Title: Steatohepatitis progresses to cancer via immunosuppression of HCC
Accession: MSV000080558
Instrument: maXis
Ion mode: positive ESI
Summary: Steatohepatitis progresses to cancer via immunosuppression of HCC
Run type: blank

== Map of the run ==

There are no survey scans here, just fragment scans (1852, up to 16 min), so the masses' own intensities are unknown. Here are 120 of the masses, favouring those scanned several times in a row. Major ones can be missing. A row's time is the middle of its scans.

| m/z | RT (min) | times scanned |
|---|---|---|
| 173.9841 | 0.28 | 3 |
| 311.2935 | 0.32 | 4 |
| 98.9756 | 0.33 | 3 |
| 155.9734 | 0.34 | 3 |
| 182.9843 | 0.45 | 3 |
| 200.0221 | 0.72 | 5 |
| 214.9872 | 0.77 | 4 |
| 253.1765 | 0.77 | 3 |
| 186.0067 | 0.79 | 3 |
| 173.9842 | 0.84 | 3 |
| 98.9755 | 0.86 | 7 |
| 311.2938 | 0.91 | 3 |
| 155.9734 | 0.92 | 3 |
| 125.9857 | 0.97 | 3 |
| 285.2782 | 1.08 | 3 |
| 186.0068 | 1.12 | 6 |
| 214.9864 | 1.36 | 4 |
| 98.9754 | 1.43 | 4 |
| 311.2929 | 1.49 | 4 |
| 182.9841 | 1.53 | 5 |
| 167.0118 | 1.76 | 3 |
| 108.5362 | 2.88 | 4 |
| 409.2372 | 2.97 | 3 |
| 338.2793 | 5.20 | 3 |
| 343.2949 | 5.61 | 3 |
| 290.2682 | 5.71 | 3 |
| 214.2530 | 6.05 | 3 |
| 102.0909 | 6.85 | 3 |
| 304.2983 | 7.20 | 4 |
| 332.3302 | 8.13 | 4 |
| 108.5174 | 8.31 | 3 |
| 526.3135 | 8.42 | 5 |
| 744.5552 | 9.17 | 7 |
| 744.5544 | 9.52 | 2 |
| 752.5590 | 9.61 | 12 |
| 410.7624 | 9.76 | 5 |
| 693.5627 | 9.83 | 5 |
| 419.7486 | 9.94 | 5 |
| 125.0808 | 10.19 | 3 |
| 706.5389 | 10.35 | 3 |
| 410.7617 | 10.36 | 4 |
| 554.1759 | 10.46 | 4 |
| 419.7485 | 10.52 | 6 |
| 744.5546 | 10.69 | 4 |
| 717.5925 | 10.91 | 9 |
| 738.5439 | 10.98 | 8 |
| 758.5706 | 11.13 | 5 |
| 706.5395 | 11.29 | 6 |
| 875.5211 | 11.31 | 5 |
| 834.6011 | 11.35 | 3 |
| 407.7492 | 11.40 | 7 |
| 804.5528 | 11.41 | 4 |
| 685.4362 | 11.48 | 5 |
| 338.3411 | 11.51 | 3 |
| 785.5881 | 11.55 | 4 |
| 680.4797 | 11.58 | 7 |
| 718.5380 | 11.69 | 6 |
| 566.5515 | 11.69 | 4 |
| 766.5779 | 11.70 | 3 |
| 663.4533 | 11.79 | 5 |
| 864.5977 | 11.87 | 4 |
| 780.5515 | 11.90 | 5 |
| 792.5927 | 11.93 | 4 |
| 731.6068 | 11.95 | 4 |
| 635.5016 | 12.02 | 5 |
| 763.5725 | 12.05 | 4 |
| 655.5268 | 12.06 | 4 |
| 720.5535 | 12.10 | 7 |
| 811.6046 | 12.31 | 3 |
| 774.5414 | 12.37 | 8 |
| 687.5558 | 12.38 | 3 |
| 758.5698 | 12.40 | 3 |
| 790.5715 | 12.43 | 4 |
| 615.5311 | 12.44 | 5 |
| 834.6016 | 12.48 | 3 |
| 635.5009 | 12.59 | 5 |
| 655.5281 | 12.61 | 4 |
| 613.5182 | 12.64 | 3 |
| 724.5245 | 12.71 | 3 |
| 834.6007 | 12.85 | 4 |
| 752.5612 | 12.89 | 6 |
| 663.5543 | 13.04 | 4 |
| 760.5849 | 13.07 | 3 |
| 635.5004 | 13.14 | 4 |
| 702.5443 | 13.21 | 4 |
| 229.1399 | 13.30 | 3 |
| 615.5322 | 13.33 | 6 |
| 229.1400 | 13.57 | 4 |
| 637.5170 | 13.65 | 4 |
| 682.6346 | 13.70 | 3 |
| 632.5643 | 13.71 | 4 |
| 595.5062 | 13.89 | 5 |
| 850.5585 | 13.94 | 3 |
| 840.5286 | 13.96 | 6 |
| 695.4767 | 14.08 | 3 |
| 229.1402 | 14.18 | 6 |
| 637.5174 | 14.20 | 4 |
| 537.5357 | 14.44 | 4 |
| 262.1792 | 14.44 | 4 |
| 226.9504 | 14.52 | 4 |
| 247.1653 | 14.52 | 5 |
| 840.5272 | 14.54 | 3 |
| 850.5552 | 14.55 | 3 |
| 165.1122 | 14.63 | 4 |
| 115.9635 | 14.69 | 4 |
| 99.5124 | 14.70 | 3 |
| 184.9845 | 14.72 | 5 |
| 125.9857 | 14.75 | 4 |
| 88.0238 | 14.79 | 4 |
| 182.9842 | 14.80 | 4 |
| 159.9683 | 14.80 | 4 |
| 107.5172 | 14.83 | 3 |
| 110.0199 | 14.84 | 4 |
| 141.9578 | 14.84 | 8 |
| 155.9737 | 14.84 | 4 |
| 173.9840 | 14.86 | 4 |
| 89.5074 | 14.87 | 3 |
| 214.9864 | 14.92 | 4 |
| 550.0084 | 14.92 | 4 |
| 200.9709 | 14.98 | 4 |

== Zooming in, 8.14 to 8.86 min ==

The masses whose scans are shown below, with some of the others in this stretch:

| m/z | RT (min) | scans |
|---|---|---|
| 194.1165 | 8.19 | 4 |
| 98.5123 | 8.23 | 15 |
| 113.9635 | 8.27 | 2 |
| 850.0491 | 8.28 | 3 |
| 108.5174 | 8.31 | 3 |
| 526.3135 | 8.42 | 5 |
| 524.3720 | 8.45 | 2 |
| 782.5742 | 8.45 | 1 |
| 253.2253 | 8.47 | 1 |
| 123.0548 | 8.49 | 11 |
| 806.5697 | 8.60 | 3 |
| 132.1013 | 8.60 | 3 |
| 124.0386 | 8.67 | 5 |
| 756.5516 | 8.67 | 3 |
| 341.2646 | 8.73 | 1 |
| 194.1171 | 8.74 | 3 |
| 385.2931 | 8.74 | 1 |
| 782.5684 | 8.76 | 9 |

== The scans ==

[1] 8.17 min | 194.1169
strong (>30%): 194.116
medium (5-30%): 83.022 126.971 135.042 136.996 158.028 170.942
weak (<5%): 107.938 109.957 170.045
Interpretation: Ion formula probably C11H16NO2+. This scan alone may not settle the call.

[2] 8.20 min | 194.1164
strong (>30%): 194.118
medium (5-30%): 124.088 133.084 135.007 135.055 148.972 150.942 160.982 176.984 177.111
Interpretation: Ion formula probably C11H16NO2+. This scan alone may not settle the call.

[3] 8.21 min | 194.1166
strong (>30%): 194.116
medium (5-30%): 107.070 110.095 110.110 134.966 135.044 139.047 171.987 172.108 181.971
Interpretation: Ion formula probably C11H16NO2+. This scan alone may not settle the call.

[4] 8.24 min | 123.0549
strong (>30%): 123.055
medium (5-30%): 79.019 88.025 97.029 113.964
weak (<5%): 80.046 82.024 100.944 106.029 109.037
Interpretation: Ion formula probably C6H7N2O+. This scan alone may not settle the call.

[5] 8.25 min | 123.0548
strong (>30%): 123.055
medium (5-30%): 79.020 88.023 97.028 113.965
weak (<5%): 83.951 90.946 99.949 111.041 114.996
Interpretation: Ion formula probably C6H7N2O+. This scan alone may not settle the call.

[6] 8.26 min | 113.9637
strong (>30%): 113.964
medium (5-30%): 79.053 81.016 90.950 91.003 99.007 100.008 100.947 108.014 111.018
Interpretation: Reads as iron adduct ion (FeC2H4NO+). This scan alone may not settle the call.

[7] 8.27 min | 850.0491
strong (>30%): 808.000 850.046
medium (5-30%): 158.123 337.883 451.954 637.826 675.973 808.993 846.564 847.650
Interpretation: Losses from the precursor: C3H6 to 808.000.

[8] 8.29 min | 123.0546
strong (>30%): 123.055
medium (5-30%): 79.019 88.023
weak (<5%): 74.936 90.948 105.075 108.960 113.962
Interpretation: Ion C6H7N2O+, likely [M+H]+ of C6H6N2O; structure open.

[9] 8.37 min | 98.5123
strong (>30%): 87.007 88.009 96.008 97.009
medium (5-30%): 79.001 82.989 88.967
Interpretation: Not annotated.

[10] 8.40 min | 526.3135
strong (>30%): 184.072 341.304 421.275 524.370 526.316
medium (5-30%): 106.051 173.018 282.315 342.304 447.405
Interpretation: A weak lead: LPS 18:0, C24H48NO9P, [M+H]+.
Annotated peaks:
- m/z 106.051 C3H8NO3+
- m/z 184.072 C5H15NO4P+
- m/z 282.315 C19H40N+
- m/z 341.304 C21H41O3+
- m/z 526.316 C24H49NO9P+ (precursor)

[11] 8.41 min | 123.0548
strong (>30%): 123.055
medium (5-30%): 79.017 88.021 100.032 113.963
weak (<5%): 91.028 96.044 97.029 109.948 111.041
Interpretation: Ion formula probably C6H7N2O+. This scan alone may not settle the call.

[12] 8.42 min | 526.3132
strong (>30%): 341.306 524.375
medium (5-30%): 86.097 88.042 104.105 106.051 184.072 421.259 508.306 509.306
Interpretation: A weak lead: LPS 18:0, C24H48NO9P, [M+H]+.
Annotated peaks:
- m/z 86.097 C5H12N+
- m/z 104.105 C5H14NO+
- m/z 106.051 C3H8NO3+
- m/z 184.072 C5H15NO4P+
- m/z 341.306 C21H41O3+
- m/z 421.259 C24H37O6+
- m/z 508.306 C24H47NO8P+

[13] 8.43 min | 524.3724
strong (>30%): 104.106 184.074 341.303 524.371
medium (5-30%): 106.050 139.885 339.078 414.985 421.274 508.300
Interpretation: lysophosphatidylcholine; LPC 18:0; C26H54NO7P; [M+H]+. Branching and the place of the chain on the backbone are not determined.
Annotated peaks:
- m/z 104.106 C5H14NO+
- m/z 106.050 C3H8NO3+
- m/z 341.303 C21H41O3+
- m/z 524.371 C26H55NO7P+ (precursor)

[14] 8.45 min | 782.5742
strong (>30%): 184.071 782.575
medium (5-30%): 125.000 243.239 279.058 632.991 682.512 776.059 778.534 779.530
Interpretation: Probably PC 36:4, C44H80NO8P, as [M+H]+.
Annotated peaks:
- m/z 125.000 C2H6O4P+
- m/z 184.071 C5H15NO4P+
- m/z 682.512 C39H73NO6P+
- m/z 782.575 C44H81NO8P+ (precursor)

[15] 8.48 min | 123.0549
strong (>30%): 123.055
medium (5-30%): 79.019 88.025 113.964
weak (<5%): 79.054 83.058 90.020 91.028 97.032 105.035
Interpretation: Ion formula probably C6H7N2O+. This scan alone may not settle the call.

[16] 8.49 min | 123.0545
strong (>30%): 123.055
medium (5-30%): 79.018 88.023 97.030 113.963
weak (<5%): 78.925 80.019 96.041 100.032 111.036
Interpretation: Ion formula probably C6H7N2O+. This scan alone may not settle the call.

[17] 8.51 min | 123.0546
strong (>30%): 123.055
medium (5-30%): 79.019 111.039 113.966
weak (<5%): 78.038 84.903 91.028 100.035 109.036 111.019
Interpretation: Ion formula probably C6H7N2O+. This scan alone may not settle the call.

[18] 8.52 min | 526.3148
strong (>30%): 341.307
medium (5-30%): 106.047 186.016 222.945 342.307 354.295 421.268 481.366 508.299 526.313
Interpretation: Probably LPS 18:0, C24H48NO9P, as [M+H]+.
Annotated peaks:
- m/z 186.016 C3H9NO6P+
- m/z 341.307 C21H41O3+
- m/z 421.268 C21H42O6P+
- m/z 508.299 C24H47NO8P+
- m/z 526.313 C24H49NO9P+ (precursor)

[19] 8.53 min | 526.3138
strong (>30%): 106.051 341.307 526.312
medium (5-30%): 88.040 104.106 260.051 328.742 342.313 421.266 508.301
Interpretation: Probably LPS 18:0, C24H48NO9P, as [M+H]+.
Annotated peaks:
- m/z 88.040 C3H6NO2+
- m/z 104.106 C5H14NO+
- m/z 106.051 C3H8NO3+
- m/z 341.307 C21H41O3+
- m/z 508.301 C24H47NO8P+
- m/z 526.312 C24H49NO9P+ (precursor)

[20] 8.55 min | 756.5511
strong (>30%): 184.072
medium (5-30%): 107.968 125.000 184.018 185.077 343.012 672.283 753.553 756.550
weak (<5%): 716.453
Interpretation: PC 34:3, C42H78NO8P, [M+H]+; phosphatidylcholine by its class-specific fragments. Sum composition; the individual chains are not resolved.
Annotated peaks:
- m/z 125.000 C2H6O4P+
- m/z 184.072 C5H15NO4P+
- m/z 756.550 C42H79NO8P+ (precursor)

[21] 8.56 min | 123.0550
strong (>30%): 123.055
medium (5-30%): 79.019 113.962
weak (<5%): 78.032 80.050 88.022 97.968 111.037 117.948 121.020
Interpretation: Ion formula probably C6H7N2O+. This scan alone may not settle the call.

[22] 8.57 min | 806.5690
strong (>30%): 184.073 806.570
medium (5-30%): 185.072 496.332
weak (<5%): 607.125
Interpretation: Fragments are those of a phosphatidylcholine. Mass fits PC 38:6, C46H80NO8P, as [M+H]+.
Annotated peaks:
- m/z 184.073 C5H15NO4P+
- m/z 806.570 C46H81NO8P+ (precursor)

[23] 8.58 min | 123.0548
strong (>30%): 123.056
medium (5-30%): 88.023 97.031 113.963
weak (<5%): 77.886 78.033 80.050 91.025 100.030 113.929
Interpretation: Ion formula probably C6H7N2O+.

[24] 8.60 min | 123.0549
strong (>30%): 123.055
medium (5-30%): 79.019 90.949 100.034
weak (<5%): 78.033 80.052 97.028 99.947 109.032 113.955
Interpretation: Ion formula probably C6H7N2O+.

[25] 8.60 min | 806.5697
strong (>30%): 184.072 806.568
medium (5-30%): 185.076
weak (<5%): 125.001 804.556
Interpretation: Level 3: PC 38:6 | C46H80NO8P | [M+H]+.
Annotated peaks:
- m/z 184.072 C5H15NO4P+
- m/z 806.568 C46H81NO8P+ (precursor)

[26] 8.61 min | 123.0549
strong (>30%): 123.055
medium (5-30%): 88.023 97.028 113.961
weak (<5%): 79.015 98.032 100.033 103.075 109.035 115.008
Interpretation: Ion formula probably C6H7N2O+. This scan alone may not settle the call.

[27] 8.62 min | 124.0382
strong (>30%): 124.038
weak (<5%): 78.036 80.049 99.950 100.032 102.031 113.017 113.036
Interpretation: Composition C6H6NO2+; not identified further. This scan alone may not settle the call.

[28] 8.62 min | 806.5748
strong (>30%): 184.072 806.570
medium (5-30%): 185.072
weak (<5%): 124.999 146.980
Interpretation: Ion C46H81NO8P+, likely [M+H]+ of C46H80NO8P; structure open. This scan alone may not settle the call.
Annotated peaks:
- m/z 124.999 C2H6O4P+
- m/z 184.072 C5H15NO4P+
- m/z 806.570 C46H81NO8P+ (precursor)

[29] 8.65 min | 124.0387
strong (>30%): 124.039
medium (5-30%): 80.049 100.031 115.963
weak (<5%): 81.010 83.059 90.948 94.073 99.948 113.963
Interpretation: Ion formula probably C6H6NO2+. This scan alone may not settle the call.

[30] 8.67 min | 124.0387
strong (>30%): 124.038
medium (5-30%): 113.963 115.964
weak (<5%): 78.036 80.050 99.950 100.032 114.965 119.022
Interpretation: Ion formula probably C6H6NO2+. This scan alone may not settle the call.

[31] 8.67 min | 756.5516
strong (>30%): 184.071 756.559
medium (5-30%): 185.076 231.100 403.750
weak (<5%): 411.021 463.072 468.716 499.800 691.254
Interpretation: phosphatidylcholine; PC 34:3; C42H78NO8P; [M+H]+. Sum composition; the individual chains are not resolved.
Annotated peaks:
- m/z 184.071 C5H15NO4P+
- m/z 756.559 C42H79NO8P+ (precursor)

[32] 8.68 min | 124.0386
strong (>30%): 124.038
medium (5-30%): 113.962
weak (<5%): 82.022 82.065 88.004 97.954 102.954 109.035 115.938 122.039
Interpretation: Ion formula probably C6H6NO2+. This scan alone may not settle the call.

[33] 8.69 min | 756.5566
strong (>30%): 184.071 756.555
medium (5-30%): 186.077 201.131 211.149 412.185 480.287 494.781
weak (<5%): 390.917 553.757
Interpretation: Fragments are those of a phosphatidylcholine. Mass fits PC 34:3, C42H78NO8P, as [M+H]+.
Annotated peaks:
- m/z 211.149 C16H19+
- m/z 756.555 C42H79NO8P+ (precursor)

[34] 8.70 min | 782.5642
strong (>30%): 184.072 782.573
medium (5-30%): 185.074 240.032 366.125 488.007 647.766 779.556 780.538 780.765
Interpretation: Ion C44H81NO8P+, likely [M+H]+ of C44H80NO8P; structure open.
Annotated peaks:
- m/z 184.072 C5H15NO4P+
- m/z 782.573 C44H81NO8P+ (precursor)

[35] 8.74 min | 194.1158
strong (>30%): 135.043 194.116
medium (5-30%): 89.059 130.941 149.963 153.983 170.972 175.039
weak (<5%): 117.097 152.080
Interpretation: Composition C11H16NO2+; not identified further. This scan alone may not settle the call.

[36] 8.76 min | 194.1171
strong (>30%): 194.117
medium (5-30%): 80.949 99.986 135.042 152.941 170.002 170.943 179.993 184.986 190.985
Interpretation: Ion formula probably C11H16NO2+. This scan alone may not settle the call.

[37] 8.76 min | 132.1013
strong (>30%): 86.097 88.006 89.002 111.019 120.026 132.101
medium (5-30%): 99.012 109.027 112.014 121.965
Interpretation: Composition C6H14NO2+; not identified further. This scan alone may not settle the call. Some main peaks are unassigned, so the spectrum may be mixed.

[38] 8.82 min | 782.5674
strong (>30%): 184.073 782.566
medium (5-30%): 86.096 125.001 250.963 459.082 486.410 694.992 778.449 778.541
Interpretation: Ion formula probably C44H81NO8P+. Class: Glycerophospholipids.
Annotated peaks:
- m/z 86.096 C5H12N+
- m/z 125.001 C2H6O4P+
- m/z 184.073 C5H15NO4P+
- m/z 782.566 C44H81NO8P+ (precursor)

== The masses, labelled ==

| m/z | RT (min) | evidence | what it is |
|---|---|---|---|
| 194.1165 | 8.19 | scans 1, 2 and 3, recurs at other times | tentatively C11H16NO2+ (perhaps background, or a peak's tail) |
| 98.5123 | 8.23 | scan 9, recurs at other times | not assigned (perhaps background, or a peak's tail) |
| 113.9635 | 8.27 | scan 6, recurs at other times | probably an iron adduct ion (perhaps background, or a peak's tail) |
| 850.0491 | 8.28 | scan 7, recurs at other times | not assigned (perhaps background, or a peak's tail) |
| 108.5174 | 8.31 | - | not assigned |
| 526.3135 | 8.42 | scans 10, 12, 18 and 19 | likely LPS 18:0, C24H48NO9P [M+H]+ |
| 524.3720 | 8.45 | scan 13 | LPC 18:0, C26H54NO7P [M+H]+ |
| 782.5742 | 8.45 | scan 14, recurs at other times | likely PC 36:4, C44H80NO8P [M+H]+ (perhaps background, or a peak's tail) |
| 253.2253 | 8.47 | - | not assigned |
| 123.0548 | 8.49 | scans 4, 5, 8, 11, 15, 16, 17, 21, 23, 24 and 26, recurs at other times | probably C6H6N2O [M+H]+ (perhaps background, or a peak's tail) |
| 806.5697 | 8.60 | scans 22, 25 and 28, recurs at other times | PC 38:6, C46H80NO8P [M+H]+ (perhaps background, or a peak's tail) |
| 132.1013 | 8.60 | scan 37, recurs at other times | probably C6H14NO2+ (the spectrum may be mixed) (perhaps background, or a peak's tail) |
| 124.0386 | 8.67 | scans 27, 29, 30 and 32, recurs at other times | probably C6H6NO2+ (perhaps background, or a peak's tail) |
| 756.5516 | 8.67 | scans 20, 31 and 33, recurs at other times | PC 34:3, C42H78NO8P [M+H]+ (perhaps background, or a peak's tail) |
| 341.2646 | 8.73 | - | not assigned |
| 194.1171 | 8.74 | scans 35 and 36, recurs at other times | probably C11H16NO2+ (perhaps background, or a peak's tail) |
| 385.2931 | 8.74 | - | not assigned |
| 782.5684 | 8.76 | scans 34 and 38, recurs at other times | probably C44H80NO8P [M+H]+ (perhaps background, or a peak's tail) |